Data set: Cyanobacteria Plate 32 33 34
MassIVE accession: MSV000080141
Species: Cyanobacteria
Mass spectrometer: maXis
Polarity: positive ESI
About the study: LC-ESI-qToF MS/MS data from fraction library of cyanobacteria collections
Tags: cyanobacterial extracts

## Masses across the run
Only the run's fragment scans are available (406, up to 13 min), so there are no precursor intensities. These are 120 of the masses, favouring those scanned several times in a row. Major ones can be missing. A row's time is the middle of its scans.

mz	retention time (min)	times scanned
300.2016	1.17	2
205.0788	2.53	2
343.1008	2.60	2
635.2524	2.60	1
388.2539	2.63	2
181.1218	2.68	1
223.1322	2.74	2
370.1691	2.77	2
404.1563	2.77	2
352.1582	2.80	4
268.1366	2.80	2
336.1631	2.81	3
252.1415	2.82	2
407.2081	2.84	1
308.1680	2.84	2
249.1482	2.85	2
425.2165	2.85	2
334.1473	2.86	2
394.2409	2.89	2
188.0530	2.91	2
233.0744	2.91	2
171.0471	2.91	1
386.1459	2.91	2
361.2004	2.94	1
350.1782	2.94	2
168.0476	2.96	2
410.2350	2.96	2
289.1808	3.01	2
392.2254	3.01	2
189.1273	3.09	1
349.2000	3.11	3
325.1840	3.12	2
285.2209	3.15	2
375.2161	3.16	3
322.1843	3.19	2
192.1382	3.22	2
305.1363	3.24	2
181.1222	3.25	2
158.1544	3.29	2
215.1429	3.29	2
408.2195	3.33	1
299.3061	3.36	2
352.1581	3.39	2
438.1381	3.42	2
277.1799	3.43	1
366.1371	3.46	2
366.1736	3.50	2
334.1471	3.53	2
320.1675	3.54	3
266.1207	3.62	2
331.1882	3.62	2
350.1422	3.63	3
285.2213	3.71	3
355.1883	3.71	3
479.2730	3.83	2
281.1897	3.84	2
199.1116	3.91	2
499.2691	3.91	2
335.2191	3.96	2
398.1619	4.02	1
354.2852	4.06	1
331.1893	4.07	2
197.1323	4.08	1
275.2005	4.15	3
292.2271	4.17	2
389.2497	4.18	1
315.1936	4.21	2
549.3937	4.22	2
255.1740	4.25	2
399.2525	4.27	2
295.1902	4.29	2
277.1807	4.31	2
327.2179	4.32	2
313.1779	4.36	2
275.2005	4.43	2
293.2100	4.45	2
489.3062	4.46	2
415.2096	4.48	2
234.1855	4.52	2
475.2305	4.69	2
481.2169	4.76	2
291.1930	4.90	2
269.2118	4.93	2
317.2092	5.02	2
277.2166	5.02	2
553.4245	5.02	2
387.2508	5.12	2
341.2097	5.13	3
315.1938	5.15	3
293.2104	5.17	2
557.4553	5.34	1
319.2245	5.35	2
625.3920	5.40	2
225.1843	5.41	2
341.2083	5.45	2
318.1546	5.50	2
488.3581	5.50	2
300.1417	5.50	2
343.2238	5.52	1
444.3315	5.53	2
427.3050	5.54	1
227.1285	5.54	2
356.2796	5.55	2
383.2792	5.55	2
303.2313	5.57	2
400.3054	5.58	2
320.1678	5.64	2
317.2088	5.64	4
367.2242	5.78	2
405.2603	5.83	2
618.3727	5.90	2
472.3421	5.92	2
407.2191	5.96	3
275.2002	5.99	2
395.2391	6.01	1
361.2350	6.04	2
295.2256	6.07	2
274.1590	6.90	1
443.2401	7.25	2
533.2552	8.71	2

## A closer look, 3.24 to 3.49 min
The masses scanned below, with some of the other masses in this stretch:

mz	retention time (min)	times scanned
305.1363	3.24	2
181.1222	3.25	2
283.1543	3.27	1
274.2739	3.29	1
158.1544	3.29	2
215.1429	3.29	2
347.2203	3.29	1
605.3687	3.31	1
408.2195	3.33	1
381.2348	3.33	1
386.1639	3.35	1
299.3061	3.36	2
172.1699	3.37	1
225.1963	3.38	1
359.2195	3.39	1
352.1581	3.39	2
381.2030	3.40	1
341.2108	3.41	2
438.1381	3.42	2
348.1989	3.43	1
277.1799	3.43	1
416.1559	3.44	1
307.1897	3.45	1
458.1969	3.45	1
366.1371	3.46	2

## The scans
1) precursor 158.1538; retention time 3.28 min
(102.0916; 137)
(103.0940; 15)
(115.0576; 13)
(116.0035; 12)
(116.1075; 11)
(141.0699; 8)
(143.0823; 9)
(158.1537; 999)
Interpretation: Likely formula C9H19NO ([M+H]+, ion C9H20NO+). This scan alone may not settle the call.
Peak assignments:
  158.1537 C9H20NO+ (precursor)
  116.1075 C6H14NO+ (C3H6 lost)
  102.0916 C5H12NO+ (C4H8 lost)

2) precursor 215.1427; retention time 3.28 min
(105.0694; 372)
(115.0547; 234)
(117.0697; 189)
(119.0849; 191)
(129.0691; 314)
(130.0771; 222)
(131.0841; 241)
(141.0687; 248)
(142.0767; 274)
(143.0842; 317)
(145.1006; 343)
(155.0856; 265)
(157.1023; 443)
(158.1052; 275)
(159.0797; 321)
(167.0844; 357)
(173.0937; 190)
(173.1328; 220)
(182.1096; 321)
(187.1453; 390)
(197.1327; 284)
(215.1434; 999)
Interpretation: Composition C15H19O+; not identified further.
Peak assignments:
  215.1434 C15H19O+ (precursor)
  197.1327 C15H17+ (H2O lost)
  182.1096 C14H14+•
  173.1328 C13H17+ (C2H2O lost)
  167.0844 C13H11+
  159.0797 C11H11O+ (C4H8 lost)
  155.0856 C12H11+ (C3H8O lost)
  142.0767 C11H10+•
  130.0771 C10H10+•
  129.0691 C10H9+ (C5H10O lost)
  119.0849 C9H11+ (C6H8O lost)
  117.0697 C9H9+ (C6H10O lost)
  115.0547 C9H7+
  105.0694 C8H9+

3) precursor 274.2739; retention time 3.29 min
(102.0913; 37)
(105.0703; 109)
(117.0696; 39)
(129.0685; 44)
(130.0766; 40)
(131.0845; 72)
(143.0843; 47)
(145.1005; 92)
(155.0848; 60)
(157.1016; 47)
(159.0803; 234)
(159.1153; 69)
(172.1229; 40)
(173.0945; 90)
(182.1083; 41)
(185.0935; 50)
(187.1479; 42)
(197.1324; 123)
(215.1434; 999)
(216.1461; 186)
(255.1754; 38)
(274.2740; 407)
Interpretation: Composition C16H36NO2+; not identified further. This scan alone may not settle the call. Some main peaks are unassigned, so the spectrum may be mixed.

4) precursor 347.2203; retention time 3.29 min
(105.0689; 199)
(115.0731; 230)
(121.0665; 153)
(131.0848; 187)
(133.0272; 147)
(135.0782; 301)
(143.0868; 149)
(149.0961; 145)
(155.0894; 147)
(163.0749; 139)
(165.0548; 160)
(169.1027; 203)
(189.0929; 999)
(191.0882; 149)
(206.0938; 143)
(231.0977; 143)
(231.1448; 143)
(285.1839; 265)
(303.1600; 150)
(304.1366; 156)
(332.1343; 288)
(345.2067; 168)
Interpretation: Tentative composition C21H31O4+. This scan alone may not settle the call.

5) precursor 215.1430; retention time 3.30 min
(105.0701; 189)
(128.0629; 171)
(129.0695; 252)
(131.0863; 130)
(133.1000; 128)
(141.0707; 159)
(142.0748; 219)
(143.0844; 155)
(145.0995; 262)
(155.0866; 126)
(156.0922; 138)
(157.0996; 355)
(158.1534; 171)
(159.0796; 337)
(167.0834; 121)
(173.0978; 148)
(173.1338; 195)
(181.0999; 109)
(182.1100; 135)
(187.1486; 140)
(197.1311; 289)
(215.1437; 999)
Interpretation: Composition C15H19O+; not identified further.

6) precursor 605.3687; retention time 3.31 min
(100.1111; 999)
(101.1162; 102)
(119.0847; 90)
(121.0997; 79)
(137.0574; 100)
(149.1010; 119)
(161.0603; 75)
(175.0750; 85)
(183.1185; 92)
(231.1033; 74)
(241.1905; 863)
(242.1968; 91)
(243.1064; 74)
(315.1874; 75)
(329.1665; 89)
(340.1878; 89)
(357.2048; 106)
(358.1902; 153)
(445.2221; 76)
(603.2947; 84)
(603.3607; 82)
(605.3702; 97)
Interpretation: Low-mass fragments fit 100.1111 C6H14N+. No confident formula. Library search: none.

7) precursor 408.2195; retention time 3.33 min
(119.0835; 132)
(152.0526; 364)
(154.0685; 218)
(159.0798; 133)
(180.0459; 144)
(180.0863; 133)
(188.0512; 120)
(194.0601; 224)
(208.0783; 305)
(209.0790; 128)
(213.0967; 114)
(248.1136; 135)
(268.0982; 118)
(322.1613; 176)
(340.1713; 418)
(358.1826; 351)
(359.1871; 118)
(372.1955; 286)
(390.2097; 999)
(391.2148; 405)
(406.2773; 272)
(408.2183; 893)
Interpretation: Tentative composition C22H34NO4S+. This scan alone may not settle the call.
Peak assignments:
  408.2183 C22H34NO4S+ (precursor)
  390.2097 C22H32NO3S+ (H2O lost)
  358.1826 C21H28NO2S+
  340.1713 C21H26NOS+
  322.1613 C21H24NS+
  268.0982 C13H18NO3S+
  208.0783 C11H14NOS+
  194.0601 C13H8NO+
  159.0798 C11H11O+
  154.0685 C8H12NS+
  152.0526 C8H10NS+

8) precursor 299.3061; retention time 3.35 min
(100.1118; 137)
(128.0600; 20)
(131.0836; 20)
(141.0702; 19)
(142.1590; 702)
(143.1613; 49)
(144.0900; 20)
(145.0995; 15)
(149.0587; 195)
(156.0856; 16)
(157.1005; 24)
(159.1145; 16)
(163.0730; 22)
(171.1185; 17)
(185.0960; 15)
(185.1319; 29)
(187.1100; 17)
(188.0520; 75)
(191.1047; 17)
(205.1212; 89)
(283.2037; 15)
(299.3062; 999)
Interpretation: Low-mass fragments fit 142.1590 C9H20N+, 100.1118 C6H14N+. Tentative formulas, best first: C18H39N2O+ 0.11. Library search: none.

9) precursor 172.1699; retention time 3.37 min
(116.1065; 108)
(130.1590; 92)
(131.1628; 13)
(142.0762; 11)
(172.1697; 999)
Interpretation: Likely formula C10H21NO ([M+H]+, ion C10H22NO+). Likely class: Carboxylic acids and derivatives.
Chance of each structure for C10H21NO [M+H]+:
  38% N,N-Dibutylacetamide, CCCCN(CCCC)C(C)=O
  62% something else
Peak assignments:
  172.1697 C10H22NO+ (precursor)
  130.1590 C8H20N+ (C2H2O lost)
  116.1065 C6H14NO+ (C4H8 lost)

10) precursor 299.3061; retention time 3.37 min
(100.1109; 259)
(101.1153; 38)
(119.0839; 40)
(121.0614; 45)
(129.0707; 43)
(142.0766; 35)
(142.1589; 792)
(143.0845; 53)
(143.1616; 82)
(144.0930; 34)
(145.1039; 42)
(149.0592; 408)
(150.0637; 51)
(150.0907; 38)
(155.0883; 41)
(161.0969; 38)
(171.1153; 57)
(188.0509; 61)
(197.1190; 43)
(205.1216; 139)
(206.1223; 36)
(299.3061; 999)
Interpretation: Low-mass fragments fit 142.1589 C9H20N+, 100.1109 C6H14N+. No confident formula. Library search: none.

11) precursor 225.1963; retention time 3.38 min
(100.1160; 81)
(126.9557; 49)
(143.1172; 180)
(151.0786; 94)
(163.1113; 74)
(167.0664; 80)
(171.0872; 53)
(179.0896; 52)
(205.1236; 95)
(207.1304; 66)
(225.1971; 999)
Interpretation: [M+H]+ of C13H24N2O; best candidate, uncertain: Dicyclohexylurea, O=C(NC1CCCCC1)NC1CCCCC1.

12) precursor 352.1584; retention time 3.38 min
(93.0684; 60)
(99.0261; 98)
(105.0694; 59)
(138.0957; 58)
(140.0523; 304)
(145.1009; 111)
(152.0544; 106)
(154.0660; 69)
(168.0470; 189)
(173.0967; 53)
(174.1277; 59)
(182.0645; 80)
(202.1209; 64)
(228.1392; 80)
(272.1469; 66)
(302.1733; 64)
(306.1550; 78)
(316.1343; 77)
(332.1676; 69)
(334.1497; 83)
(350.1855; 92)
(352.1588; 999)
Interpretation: Tentative composition C18H26NO4S+.
Chance of each structure for C18H25NO4S [M+H]+:
  10% Estradiol sulfamate, CC12CCC3c4ccc(OS(N)(=O)=O)cc4CCC3C1CCC2O
  90% something else
Peak assignments:
  352.1588 C18H26NO4S+ (precursor)
  316.1343 C18H22NO2S+ (2 H2O lost)
  302.1733 C18H24NO3+ (H2OS lost)
  272.1469 C17H22NS+ (CH4O4 lost)
  228.1392 C15H18NO+
  182.0645 C9H12NOS+
  174.1277 C12H16N+
  173.0967 C12H13O+
  168.0470 C8H10NOS+
  154.0660 C11H8N+
  140.0523 C7H10NS+
  105.0694 C8H9+
  99.0261 C5H7S+

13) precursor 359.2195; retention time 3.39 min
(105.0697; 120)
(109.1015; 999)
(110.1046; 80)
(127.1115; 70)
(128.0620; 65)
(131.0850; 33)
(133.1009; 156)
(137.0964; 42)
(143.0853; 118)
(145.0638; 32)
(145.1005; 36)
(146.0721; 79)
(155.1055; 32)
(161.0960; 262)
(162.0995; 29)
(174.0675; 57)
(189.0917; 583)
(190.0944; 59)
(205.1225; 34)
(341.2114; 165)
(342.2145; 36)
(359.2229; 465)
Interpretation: Likely formula C22H30O4 ([M+H]+, ion C22H31O4+).
Chance of each structure for C22H30O4 [M+H]+:
  11% CC(C=CC=C(C)C(=O)CC12OC1(C)CC(O)CC2(C)C)=CC=CC=O (in silico)
  89% something else
Peak assignments:
  359.2229 C22H31O4+ (precursor)
  341.2114 C22H29O3+ (H2O lost)
  189.0917 C12H13O2+
  161.0960 C11H13O+
  143.0853 C11H11+
  137.0964 C9H13O+
  127.1115 C8H15O+
  109.1015 C8H13+
  105.0697 C8H9+

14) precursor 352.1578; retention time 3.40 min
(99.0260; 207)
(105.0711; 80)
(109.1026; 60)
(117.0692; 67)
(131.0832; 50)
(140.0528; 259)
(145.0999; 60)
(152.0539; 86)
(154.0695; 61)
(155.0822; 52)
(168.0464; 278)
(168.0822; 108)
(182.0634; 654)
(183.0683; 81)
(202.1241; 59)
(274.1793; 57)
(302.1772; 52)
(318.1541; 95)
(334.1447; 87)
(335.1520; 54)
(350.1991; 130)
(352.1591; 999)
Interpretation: Tentative composition C18H26NO4S+.
Chance of each structure for C18H25NO4S [M+H]+:
  10% Estradiol sulfamate, CC12CCC3c4ccc(OS(N)(=O)=O)cc4CCC3C1CCC2O
  90% something else
Peak assignments:
  352.1591 C18H26NO4S+ (precursor)
  334.1447 C18H24NO3S+ (H2O lost)
  274.1793 C17H24NO2+ (CH2O2S lost)
  182.0634 C9H12NOS+
  154.0695 C8H12NS+
  140.0528 C7H10NS+
  117.0692 C9H9+
  99.0260 C5H7S+

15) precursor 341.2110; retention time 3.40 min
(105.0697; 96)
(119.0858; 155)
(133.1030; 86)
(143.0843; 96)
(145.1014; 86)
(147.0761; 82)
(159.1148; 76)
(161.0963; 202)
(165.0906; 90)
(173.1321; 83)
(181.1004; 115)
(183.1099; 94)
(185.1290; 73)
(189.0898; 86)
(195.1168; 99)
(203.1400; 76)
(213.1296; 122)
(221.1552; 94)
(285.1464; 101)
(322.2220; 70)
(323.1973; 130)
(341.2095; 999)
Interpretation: Composition C22H29O3+; not identified further.

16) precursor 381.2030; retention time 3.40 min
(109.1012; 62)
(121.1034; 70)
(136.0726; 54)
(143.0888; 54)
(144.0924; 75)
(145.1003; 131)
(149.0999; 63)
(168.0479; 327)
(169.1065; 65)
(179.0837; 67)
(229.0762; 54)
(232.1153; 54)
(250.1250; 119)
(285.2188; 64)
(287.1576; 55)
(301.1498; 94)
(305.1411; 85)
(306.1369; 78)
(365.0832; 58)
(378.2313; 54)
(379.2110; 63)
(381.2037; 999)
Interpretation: Comes out with scan 13, and together they fit one molecule, C22H30O4, as [M+H]+ there and [M+Na]+ here. So this ion is probably C22H30NaO4+.

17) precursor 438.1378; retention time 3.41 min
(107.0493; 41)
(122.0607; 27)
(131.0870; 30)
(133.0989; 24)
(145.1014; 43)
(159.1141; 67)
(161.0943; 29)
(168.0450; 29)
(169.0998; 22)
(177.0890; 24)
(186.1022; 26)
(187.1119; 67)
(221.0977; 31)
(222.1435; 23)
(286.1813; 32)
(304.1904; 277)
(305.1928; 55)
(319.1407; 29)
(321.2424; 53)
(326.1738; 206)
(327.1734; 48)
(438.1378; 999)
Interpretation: Low-mass fragments fit 122.0607 C7H8NO+. No confident formula. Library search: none.

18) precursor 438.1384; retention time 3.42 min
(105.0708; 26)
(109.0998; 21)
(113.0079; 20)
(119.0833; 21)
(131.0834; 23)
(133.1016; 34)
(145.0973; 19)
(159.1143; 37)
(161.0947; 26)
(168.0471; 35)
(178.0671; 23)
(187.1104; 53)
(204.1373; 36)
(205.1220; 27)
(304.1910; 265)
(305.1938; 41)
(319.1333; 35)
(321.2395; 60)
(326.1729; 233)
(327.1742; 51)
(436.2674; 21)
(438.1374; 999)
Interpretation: Low-mass fragments fit 105.0708 C8H9+. No confident formula. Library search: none.

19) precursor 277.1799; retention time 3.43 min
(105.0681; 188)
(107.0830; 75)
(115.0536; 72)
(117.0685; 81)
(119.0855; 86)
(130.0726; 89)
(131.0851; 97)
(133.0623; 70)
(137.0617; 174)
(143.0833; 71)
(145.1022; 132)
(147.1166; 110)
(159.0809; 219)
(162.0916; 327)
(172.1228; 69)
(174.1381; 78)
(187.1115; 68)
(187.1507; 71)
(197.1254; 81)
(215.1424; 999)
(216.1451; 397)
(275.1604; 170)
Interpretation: Composition C17H25O3+; not identified further.
Peak assignments:
  215.1424 C15H19O+ (C2H6O2 lost)
  187.1115 C13H15O+ (C4H10O2 lost)
  159.0809 C11H11O+
  147.1166 C11H15+
  131.0851 C10H11+
  119.0855 C9H11+
  115.0536 C9H7+

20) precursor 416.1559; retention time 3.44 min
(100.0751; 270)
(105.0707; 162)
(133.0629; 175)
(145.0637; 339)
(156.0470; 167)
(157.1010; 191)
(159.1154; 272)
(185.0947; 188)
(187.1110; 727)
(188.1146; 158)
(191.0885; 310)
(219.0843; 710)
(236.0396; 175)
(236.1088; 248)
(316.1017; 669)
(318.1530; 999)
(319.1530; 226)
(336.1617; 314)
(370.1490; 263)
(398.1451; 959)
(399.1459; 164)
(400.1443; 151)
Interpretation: Mass differences fit H2O to 398.1451, CH2O2 to 370.1490. Low-mass fragments fit 157.1010 C12H13+, 105.0707 C8H9+. No confident formula. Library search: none.

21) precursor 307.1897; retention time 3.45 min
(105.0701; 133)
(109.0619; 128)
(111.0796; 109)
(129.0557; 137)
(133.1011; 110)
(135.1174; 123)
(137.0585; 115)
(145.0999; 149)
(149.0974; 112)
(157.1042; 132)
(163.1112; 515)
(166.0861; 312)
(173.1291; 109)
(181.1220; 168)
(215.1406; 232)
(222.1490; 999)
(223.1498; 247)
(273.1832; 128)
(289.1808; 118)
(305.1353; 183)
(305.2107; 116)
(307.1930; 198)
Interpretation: Tentative composition C18H27O4+. Some main peaks are unassigned, so the spectrum may be mixed.

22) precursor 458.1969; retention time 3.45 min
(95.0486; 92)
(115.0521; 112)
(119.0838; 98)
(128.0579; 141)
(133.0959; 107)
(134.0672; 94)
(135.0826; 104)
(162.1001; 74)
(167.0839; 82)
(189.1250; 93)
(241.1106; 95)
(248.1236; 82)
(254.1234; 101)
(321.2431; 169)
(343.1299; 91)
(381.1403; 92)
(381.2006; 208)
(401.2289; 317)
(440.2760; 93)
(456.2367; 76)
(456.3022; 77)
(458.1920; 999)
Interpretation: No confident formula. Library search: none.

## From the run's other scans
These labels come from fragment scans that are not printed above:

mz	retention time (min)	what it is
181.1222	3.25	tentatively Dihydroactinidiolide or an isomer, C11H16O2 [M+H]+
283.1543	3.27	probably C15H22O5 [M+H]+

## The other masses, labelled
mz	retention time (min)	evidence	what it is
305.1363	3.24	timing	probably [M+Na]+ of the molecule that gives 283.1543 (C15H22O5)
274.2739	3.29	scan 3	probably C16H36NO2+ (the spectrum may be mixed)
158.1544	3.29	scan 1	probably C9H19NO [M+H]+
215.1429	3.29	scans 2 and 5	C15H19O+
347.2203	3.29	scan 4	tentatively C21H31O4+
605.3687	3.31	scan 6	no label
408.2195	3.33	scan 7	tentatively C22H34NO4S+
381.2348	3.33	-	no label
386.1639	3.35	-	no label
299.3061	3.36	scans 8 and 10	no label
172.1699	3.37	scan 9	probably C10H21NO [M+H]+
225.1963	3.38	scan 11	tentatively Dicyclohexylurea, C13H24N2O [M+H]+, usually a lab contaminant
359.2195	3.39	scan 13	probably C22H30O4 [M+H]+
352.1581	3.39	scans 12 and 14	tentatively C18H26NO4S+
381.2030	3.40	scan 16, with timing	probably [M+Na]+ of the molecule that gives 359.2195 (C22H30O4)
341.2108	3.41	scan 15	probably C22H29O3+
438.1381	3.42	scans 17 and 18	no label
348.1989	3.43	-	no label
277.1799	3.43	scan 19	C17H25O3+
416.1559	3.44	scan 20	no label
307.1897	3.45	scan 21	tentatively C18H27O4+ (the spectrum may be mixed)
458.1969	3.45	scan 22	no label
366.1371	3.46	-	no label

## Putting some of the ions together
- At 3.27 min, 2 masses probably come from one molecule, C15H22O5: 283.1543 [M+H]+ and 305.1363 [M+Na]+.
- At 3.39 min, 2 masses probably come from one molecule, C22H30O4: 359.2195 [M+H]+ and 381.2030 [M+Na]+.